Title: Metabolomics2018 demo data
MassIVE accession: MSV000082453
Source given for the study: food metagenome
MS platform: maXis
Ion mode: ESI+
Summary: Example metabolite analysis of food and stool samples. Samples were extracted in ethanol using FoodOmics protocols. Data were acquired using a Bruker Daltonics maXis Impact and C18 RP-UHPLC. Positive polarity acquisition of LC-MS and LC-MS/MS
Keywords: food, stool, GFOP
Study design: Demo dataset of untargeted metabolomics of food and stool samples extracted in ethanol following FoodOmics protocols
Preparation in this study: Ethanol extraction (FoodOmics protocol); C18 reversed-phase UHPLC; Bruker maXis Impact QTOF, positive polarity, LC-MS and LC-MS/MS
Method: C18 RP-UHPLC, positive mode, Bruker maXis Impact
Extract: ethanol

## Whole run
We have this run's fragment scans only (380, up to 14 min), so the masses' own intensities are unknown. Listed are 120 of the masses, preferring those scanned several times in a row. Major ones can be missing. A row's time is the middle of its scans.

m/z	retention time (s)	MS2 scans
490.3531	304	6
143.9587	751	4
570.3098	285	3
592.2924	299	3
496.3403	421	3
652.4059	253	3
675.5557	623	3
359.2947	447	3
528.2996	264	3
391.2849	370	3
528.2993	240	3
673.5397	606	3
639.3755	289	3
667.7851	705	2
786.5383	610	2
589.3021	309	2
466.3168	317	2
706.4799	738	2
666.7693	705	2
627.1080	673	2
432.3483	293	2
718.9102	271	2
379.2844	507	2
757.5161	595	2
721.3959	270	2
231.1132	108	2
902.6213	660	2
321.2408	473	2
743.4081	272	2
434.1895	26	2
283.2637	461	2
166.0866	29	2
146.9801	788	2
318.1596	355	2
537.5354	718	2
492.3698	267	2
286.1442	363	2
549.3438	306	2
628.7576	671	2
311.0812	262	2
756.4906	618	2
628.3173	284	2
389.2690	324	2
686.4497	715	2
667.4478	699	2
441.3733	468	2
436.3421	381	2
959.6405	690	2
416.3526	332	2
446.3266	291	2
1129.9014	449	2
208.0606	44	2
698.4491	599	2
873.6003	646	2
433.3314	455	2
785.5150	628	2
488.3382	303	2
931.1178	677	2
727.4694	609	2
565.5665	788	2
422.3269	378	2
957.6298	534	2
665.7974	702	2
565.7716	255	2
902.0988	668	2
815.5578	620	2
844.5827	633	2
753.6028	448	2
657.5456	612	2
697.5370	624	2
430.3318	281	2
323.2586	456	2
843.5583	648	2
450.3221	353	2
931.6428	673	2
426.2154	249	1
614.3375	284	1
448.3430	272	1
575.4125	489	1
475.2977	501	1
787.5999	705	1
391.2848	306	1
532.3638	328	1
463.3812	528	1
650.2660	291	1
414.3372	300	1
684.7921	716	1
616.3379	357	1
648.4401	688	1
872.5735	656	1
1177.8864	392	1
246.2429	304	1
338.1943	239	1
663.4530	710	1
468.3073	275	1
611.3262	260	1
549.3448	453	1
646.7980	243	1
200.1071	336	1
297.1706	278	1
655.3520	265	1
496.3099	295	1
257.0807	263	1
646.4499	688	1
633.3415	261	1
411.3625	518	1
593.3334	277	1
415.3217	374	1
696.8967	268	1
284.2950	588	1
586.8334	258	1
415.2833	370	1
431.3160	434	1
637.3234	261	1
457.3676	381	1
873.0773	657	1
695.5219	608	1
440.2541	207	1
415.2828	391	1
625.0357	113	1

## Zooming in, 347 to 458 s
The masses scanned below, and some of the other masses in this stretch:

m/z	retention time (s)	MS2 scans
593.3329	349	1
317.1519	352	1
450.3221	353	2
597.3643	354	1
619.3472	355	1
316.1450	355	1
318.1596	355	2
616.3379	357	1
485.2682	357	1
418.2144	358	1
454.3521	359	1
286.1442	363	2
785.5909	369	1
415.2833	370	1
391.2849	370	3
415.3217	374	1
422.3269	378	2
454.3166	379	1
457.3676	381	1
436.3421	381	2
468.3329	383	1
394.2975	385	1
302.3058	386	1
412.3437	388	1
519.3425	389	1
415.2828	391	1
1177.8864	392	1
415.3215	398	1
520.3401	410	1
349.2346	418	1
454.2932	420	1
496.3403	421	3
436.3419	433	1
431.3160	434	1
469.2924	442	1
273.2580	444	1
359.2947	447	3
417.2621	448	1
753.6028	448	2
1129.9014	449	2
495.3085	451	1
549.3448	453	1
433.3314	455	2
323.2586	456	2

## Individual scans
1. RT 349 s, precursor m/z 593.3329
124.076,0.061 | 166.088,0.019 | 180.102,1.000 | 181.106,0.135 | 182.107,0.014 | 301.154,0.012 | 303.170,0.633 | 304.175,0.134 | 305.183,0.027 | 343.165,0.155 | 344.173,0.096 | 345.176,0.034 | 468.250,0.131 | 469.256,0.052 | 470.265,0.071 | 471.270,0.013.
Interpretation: [M+H]+ of C33H44N4O6; best candidate, uncertain: Urobilinogen, CCC1=C(C)C(Cc2[nH]c(Cc3[nH]c(CC4NC(=O)C(C)=C4CC)c(C)c3CCC(=O)O)c(CCC(=O)O)c2C)NC1=O. Estimated probability 0.65. Class: Tetrapyrroles and derivatives.
Candidates for C33H44N4O6 [M+H]+, with the chance of each: Urobilinogen, CCC1=C(C)C(Cc2[nH]c(Cc3[nH]c(CC4NC(=O)C(C)=C4CC)c(C)c3CCC(=O)O)c(CCC(=O)O)c2C)NC1=O: 0.65 | CCC1=C(C)C(Cc2[nH]c(Cc3[nH]c(CC4NC(=O)C(CC)=C4C)c(C)c3CCC(=O)O)c(CCC(=O)O)c2C)NC1=O: 0.06 | not listed: 0.29
Assigned peaks: 124.076 = C7H10NO+ | 180.102 = C10H14NO2+ | 303.170 = C17H23N2O3+ | 343.165 = C19H23N2O4+ | 468.250 = C26H34N3O5+ | 470.265 = C26H36N3O5+

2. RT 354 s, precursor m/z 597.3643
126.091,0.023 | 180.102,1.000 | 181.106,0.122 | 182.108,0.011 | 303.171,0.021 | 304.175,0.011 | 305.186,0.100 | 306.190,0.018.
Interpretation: [M+H]+ of C33H48N4O6, probably Stercobilinogen, CCC1C(=O)NC(Cc2[nH]c(Cc3[nH]c(CC4NC(=O)C(C)C4CC)c(C)c3CCC(=O)O)c(CCC(=O)O)c2C)C1C. Estimated probability 0.72. Class: Tetrapyrroles and derivatives.
Candidates for C33H48N4O6 [M+H]+, with the chance of each: Stercobilinogen, CCC1C(=O)NC(Cc2[nH]c(Cc3[nH]c(CC4NC(=O)C(C)C4CC)c(C)c3CCC(=O)O)c(CCC(=O)O)c2C)C1C: 0.72 | not listed: 0.28
Assigned peaks: 180.102 = C10H14NO2+ | 305.186 = C17H25N2O3+

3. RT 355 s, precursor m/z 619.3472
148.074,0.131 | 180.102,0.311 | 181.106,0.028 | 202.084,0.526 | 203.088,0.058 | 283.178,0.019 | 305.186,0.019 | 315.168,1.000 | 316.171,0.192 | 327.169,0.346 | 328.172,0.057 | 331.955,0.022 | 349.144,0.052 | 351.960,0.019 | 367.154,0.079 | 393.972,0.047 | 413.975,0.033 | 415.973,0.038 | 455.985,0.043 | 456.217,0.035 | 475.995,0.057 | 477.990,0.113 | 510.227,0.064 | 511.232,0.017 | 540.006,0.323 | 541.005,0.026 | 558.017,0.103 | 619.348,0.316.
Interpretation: Comes out with scan 2, and the two masses fit one molecule, C33H48N4O6, as [M+H]+ there and [M+Na]+ here. [M+Na]+ of C33H48N4O6, probably Stercobilinogen, CCC1C(=O)NC(Cc2[nH]c(Cc3[nH]c(CC4NC(=O)C(C)C4CC)c(C)c3CCC(=O)O)c(CCC(=O)O)c2C)C1C. Estimated probability 0.70.
Candidates for C33H48N4O6 [M+Na]+, with the chance of each: Stercobilinogen, CCC1C(=O)NC(Cc2[nH]c(Cc3[nH]c(CC4NC(=O)C(C)C4CC)c(C)c3CCC(=O)O)c(CCC(=O)O)c2C)C1C: 0.70 | not listed: 0.30
Assigned peaks: 148.074 = C7H11NNaO+ | 180.102 = C10H14NO2+ | 202.084 = C10H13NNaO2+ | 315.168 = C16H24N2NaO3+ | 327.169 = C17H24N2NaO3+ | 349.144 = C22H21O4+ | 619.348 = C33H48N4NaO6+ precursor

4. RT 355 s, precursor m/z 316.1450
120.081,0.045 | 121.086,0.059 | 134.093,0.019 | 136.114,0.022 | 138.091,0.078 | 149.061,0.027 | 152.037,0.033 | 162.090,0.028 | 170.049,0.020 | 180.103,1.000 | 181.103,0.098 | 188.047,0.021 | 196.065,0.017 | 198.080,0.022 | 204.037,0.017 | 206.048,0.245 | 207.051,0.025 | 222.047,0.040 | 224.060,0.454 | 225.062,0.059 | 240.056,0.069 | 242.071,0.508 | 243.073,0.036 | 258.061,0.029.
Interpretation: Small ions: 138.091 C8H12NO+.

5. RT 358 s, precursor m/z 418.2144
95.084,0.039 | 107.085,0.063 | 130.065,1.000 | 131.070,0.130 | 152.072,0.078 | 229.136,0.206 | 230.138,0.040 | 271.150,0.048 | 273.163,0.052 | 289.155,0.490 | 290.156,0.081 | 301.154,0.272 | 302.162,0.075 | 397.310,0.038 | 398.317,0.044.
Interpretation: Likely formula C25H27N3O3 ([M+H]+, ion C25H28N3O3+). Estimated probability 0.89.
Assigned peaks: 107.085 = C8H11+ | 130.065 = C9H8N+ | 289.155 = C16H21N2O3+

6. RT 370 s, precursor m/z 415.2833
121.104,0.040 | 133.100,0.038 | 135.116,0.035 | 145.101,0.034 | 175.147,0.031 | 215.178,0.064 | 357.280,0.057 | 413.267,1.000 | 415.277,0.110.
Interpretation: Composition C24H40NaO4+; not identified further.

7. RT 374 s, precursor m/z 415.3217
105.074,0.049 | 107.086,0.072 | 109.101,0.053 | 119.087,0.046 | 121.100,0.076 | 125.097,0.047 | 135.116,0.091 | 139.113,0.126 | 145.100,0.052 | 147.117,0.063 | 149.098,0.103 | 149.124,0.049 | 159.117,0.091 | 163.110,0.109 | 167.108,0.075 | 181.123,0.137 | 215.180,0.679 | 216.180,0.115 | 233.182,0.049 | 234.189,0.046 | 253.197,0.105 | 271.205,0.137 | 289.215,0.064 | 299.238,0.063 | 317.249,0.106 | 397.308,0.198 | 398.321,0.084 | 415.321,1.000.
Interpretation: Formula candidates: C27H43O3+ 0.66. If C27H43O3+: assigned ions: 299.238 C21H31O+, 215.180 C16H23+, 181.123 C11H17O2+, 159.117 C12H15+, 147.117 C11H15+, 109.101 C8H13+, 107.086 C8H11+.

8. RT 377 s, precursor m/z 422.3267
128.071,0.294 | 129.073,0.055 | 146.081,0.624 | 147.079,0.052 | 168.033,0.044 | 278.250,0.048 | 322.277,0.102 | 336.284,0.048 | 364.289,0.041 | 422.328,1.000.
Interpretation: Best ion formula, uncertain: C25H44NO4+. This scan alone may not settle the call. Estimated probability 0.71.
Assigned peaks: 128.071 = C6H10NO2+ | 146.081 = C6H12NO3+ | 422.328 = C25H44NO4+ precursor

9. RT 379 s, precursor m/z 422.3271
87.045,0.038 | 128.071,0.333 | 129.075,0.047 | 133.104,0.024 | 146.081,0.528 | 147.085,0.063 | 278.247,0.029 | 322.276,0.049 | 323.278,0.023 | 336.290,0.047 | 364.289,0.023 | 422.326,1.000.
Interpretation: Best ion formula, uncertain: C25H44NO4+. Estimated probability 0.72.
Assigned peaks: 87.045 = C4H7O2+ | 128.071 = C6H10NO2+ | 146.081 = C6H12NO3+ | 336.290 = C21H38NO2+ (loss of C4H6O2) | 422.326 = C25H44NO4+ precursor

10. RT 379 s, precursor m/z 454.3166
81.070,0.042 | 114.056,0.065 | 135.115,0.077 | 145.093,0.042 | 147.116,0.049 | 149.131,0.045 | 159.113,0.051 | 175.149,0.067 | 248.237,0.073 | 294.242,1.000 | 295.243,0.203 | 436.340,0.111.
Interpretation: Best ion formula, uncertain: C25H44NO6+.

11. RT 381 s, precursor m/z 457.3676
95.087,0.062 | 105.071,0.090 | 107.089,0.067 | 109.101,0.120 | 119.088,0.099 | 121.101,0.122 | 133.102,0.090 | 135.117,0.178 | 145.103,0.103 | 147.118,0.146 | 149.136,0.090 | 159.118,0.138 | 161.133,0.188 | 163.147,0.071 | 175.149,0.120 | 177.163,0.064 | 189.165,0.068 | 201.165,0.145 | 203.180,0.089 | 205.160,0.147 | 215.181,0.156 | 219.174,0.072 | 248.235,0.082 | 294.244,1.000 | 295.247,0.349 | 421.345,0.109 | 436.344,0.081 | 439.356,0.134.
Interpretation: Precursor loses H2O to 439.356. Small ions: 161.133 C12H17+, 135.117 C10H15+, 133.102 C10H13+, 109.101 C8H13+.

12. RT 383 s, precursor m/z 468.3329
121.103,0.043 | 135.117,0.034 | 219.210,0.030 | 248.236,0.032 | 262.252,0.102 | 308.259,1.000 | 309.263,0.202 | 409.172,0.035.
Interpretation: Formula candidates: C26H46NO6+ 0.54. If C26H46NO6+: fragment formulas: 308.259 C19H34NO2+, 262.252 C18H32N+.

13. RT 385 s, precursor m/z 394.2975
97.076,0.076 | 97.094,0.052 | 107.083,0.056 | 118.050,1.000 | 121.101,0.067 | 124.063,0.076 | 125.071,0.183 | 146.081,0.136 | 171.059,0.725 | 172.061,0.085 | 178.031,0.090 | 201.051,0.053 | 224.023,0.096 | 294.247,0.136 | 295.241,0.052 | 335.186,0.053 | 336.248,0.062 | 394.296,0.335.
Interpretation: Small ions: 146.081 C6H12NO3+, 125.071 C6H9N2O+, 121.101 C9H13+, 118.050 C4H8NO3+, 97.076 C5H9N2+.

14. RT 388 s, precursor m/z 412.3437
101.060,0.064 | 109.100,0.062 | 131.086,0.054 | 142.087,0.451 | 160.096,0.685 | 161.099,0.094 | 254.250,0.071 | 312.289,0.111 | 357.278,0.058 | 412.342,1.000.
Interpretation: Small ions: 142.087 C7H12NO2+, 131.086 C10H11+, 101.060 C5H9O2+.

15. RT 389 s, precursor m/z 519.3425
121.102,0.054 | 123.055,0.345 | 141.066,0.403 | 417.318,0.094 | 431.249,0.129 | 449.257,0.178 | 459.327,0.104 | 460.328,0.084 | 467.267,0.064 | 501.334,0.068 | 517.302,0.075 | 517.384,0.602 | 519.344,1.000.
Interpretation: Small ions: 141.066 C6H9N2O2+, 123.055 C6H7N2O+.

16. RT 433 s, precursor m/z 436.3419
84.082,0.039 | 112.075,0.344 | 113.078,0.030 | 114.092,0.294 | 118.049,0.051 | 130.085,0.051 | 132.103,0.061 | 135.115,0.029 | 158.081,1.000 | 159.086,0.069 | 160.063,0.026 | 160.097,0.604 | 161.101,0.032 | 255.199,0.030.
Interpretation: Best ion formula, uncertain: C26H46NO4+. Estimated probability 0.81.
Assigned peaks: 112.075 = C6H10NO+ | 114.092 = C6H12NO+ | 118.049 = C4H8NO3+ | 132.103 = C6H14NO2+ | 158.081 = C7H12NO3+ | 160.097 = C7H14NO3+

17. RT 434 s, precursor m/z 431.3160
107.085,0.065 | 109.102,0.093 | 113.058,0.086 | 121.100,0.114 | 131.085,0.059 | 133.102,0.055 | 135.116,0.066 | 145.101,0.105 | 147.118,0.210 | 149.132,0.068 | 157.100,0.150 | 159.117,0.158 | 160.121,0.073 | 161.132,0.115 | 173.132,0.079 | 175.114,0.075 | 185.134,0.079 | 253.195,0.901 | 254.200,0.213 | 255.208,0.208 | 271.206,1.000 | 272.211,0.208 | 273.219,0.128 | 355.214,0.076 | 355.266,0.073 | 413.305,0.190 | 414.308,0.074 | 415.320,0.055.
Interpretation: Best ion formula, uncertain: C27H43O4+. The call may need more than this one scan. Estimated probability 0.62.
Assigned peaks: 109.102 = C8H13+ | 133.102 = C10H13+ | 145.101 = C11H13+ | 147.118 = C11H15+ | 149.132 = C11H17+ | 159.117 = C12H15+ | 161.132 = C12H17+ | 173.132 = C13H17+ | 185.134 = C14H17+ | 253.195 = C19H25+ | 271.206 = C19H27O+ | 413.305 = C27H41O3+ (loss of H2O)

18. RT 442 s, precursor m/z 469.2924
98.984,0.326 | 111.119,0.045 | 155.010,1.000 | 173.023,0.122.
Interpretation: A weak lead: LPG O-16:1, C22H45O8P, [M+H]+. Estimated probability 0.69.
Assigned peaks: 98.984 = H4O4P+ | 155.010 = C3H8O5P+

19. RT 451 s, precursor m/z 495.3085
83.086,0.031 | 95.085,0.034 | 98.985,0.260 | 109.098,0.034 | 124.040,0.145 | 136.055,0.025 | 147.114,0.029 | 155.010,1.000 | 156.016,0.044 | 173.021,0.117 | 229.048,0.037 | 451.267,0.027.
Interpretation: Likely formula C24H47O8P ([M+H]+, ion C24H48O8P+). Estimated probability 0.96. Class: Glycerophospholipids.
Assigned peaks: 98.985 = H4O4P+ | 155.010 = C3H8O5P+ | 173.021 = C3H10O6P+

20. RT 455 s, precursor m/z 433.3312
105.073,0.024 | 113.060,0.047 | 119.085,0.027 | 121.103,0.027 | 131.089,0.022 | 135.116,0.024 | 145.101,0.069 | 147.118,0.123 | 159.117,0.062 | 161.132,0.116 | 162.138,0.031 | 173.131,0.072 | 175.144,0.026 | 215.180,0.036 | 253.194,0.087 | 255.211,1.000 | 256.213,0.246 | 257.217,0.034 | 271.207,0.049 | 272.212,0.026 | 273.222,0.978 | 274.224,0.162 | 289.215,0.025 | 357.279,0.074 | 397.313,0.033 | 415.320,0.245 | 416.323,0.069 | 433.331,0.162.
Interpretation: Tentatively Barbourgenin, CC1C2C(CC3C4CCC5CC(O)CCC5(C)C4CCC32C)OC12CCC(CO)CO2 or a related isomer (C27H44O4, [M+H]+). Estimated probability 0.50.
Assigned peaks: 113.060 = C6H9O2+ | 145.101 = C11H13+ | 147.118 = C11H15+ | 159.117 = C12H15+ | 255.211 = C19H27+ | 271.207 = C19H27O+ | 273.222 = C19H29O+ | 357.279 = C24H37O2+ (loss of C3H8O2) | 415.320 = C27H43O3+ (loss of H2O) | 433.331 = C27H45O4+ precursor

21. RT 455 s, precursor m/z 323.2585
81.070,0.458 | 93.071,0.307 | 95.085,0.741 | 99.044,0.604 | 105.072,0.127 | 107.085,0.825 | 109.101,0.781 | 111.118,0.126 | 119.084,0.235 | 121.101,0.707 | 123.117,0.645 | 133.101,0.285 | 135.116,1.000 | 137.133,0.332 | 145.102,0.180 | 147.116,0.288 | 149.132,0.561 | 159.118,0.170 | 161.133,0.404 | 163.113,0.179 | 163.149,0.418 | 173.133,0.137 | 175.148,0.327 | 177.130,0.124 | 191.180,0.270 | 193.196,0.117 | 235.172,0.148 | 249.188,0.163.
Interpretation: Composition C20H35O3+; not identified further. Estimated probability 1.00.
Assigned peaks: 81.070 = C6H9+ | 93.071 = C7H9+ | 95.085 = C7H11+ | 99.044 = C5H7O2+ | 107.085 = C8H11+ | 109.101 = C8H13+ | 111.118 = C8H15+ | 121.101 = C9H13+ | 123.117 = C9H15+ | 133.101 = C10H13+ | 137.133 = C10H17+ | 145.102 = C11H13+ | 149.132 = C11H17+ | 159.118 = C12H15+ | 161.133 = C12H17+ | 163.149 = C12H19+ | 173.133 = C13H17+ | 175.148 = C13H19+ | 191.180 = C14H23+ | 193.196 = C14H25+

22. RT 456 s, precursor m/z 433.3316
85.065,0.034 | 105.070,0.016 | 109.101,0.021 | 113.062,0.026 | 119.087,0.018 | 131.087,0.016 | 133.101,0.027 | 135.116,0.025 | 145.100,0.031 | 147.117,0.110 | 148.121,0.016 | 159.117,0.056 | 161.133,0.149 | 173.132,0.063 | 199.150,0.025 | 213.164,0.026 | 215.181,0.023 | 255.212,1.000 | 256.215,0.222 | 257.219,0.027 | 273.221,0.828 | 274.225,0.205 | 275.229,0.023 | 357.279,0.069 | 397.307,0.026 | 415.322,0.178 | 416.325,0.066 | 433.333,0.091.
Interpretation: Tentatively Barbourgenin, CC1C2C(CC3C4CCC5CC(O)CCC5(C)C4CCC32C)OC12CCC(CO)CO2 or a related isomer (C27H44O4, [M+H]+). Estimated probability 0.50.
Assigned peaks: 147.117 = C11H15+ | 159.117 = C12H15+ | 161.133 = C12H17+ | 173.132 = C13H17+ | 255.212 = C19H27+ | 273.221 = C19H29O+ | 357.279 = C24H37O2+ (loss of C3H8O2) | 415.322 = C27H43O3+ (loss of H2O) | 433.333 = C27H45O4+ precursor

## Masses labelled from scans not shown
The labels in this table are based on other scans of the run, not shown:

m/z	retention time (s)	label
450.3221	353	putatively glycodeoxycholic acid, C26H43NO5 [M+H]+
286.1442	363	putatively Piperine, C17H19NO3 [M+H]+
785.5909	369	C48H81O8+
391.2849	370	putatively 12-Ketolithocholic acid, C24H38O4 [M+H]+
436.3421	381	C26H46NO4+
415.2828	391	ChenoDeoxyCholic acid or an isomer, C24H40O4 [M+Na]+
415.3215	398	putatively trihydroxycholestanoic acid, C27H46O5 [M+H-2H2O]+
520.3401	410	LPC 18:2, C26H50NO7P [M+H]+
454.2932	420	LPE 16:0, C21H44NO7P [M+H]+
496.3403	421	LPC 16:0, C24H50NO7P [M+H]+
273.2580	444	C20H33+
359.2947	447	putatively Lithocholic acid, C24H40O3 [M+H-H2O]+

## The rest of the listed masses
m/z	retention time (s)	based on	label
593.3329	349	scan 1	tentatively Urobilinogen, C33H44N4O6 [M+H]+
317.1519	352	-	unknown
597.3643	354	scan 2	likely Stercobilinogen, C33H48N4O6 [M+H]+
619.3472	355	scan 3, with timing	probably [M+Na]+ of the molecule that gives 597.3643 (likely Stercobilinogen)
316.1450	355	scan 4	unknown
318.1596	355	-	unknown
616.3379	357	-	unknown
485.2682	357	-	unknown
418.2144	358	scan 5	probably C25H27N3O3 [M+H]+
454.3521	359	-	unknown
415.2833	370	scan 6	probably C24H40NaO4+
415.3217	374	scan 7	unknown
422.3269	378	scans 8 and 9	tentatively C25H44NO4+
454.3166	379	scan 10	tentatively C25H44NO6+
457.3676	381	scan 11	unknown
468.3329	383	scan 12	unknown
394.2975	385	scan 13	unknown
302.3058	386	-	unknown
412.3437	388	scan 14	unknown
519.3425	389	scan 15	unknown
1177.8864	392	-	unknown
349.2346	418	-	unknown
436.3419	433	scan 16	tentatively C26H46NO4+
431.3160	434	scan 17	tentatively C27H43O4+
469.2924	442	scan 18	tentatively LPG O-16:1, C22H45O8P [M+H]+
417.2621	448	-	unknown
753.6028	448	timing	probably [2M+H]+ of the molecule that gives 359.2947 (putatively Lithocholic acid)
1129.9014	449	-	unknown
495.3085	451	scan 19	probably C24H47O8P [M+H]+
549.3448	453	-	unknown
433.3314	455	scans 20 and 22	tentatively Barbourgenin or an isomer, C27H44O4 [M+H]+
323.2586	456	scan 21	C20H35O3+

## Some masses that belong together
- At 354 s, 2 masses probably come from one molecule, likely Stercobilinogen (C33H48N4O6): 597.3643 [M+H]+ and 619.3472 [M+Na]+.
- At 447 s, 2 masses probably come from one molecule, putatively Lithocholic acid (C24H40O3): 359.2947 [M+H-H2O]+ and 753.6028 [2M+H]+.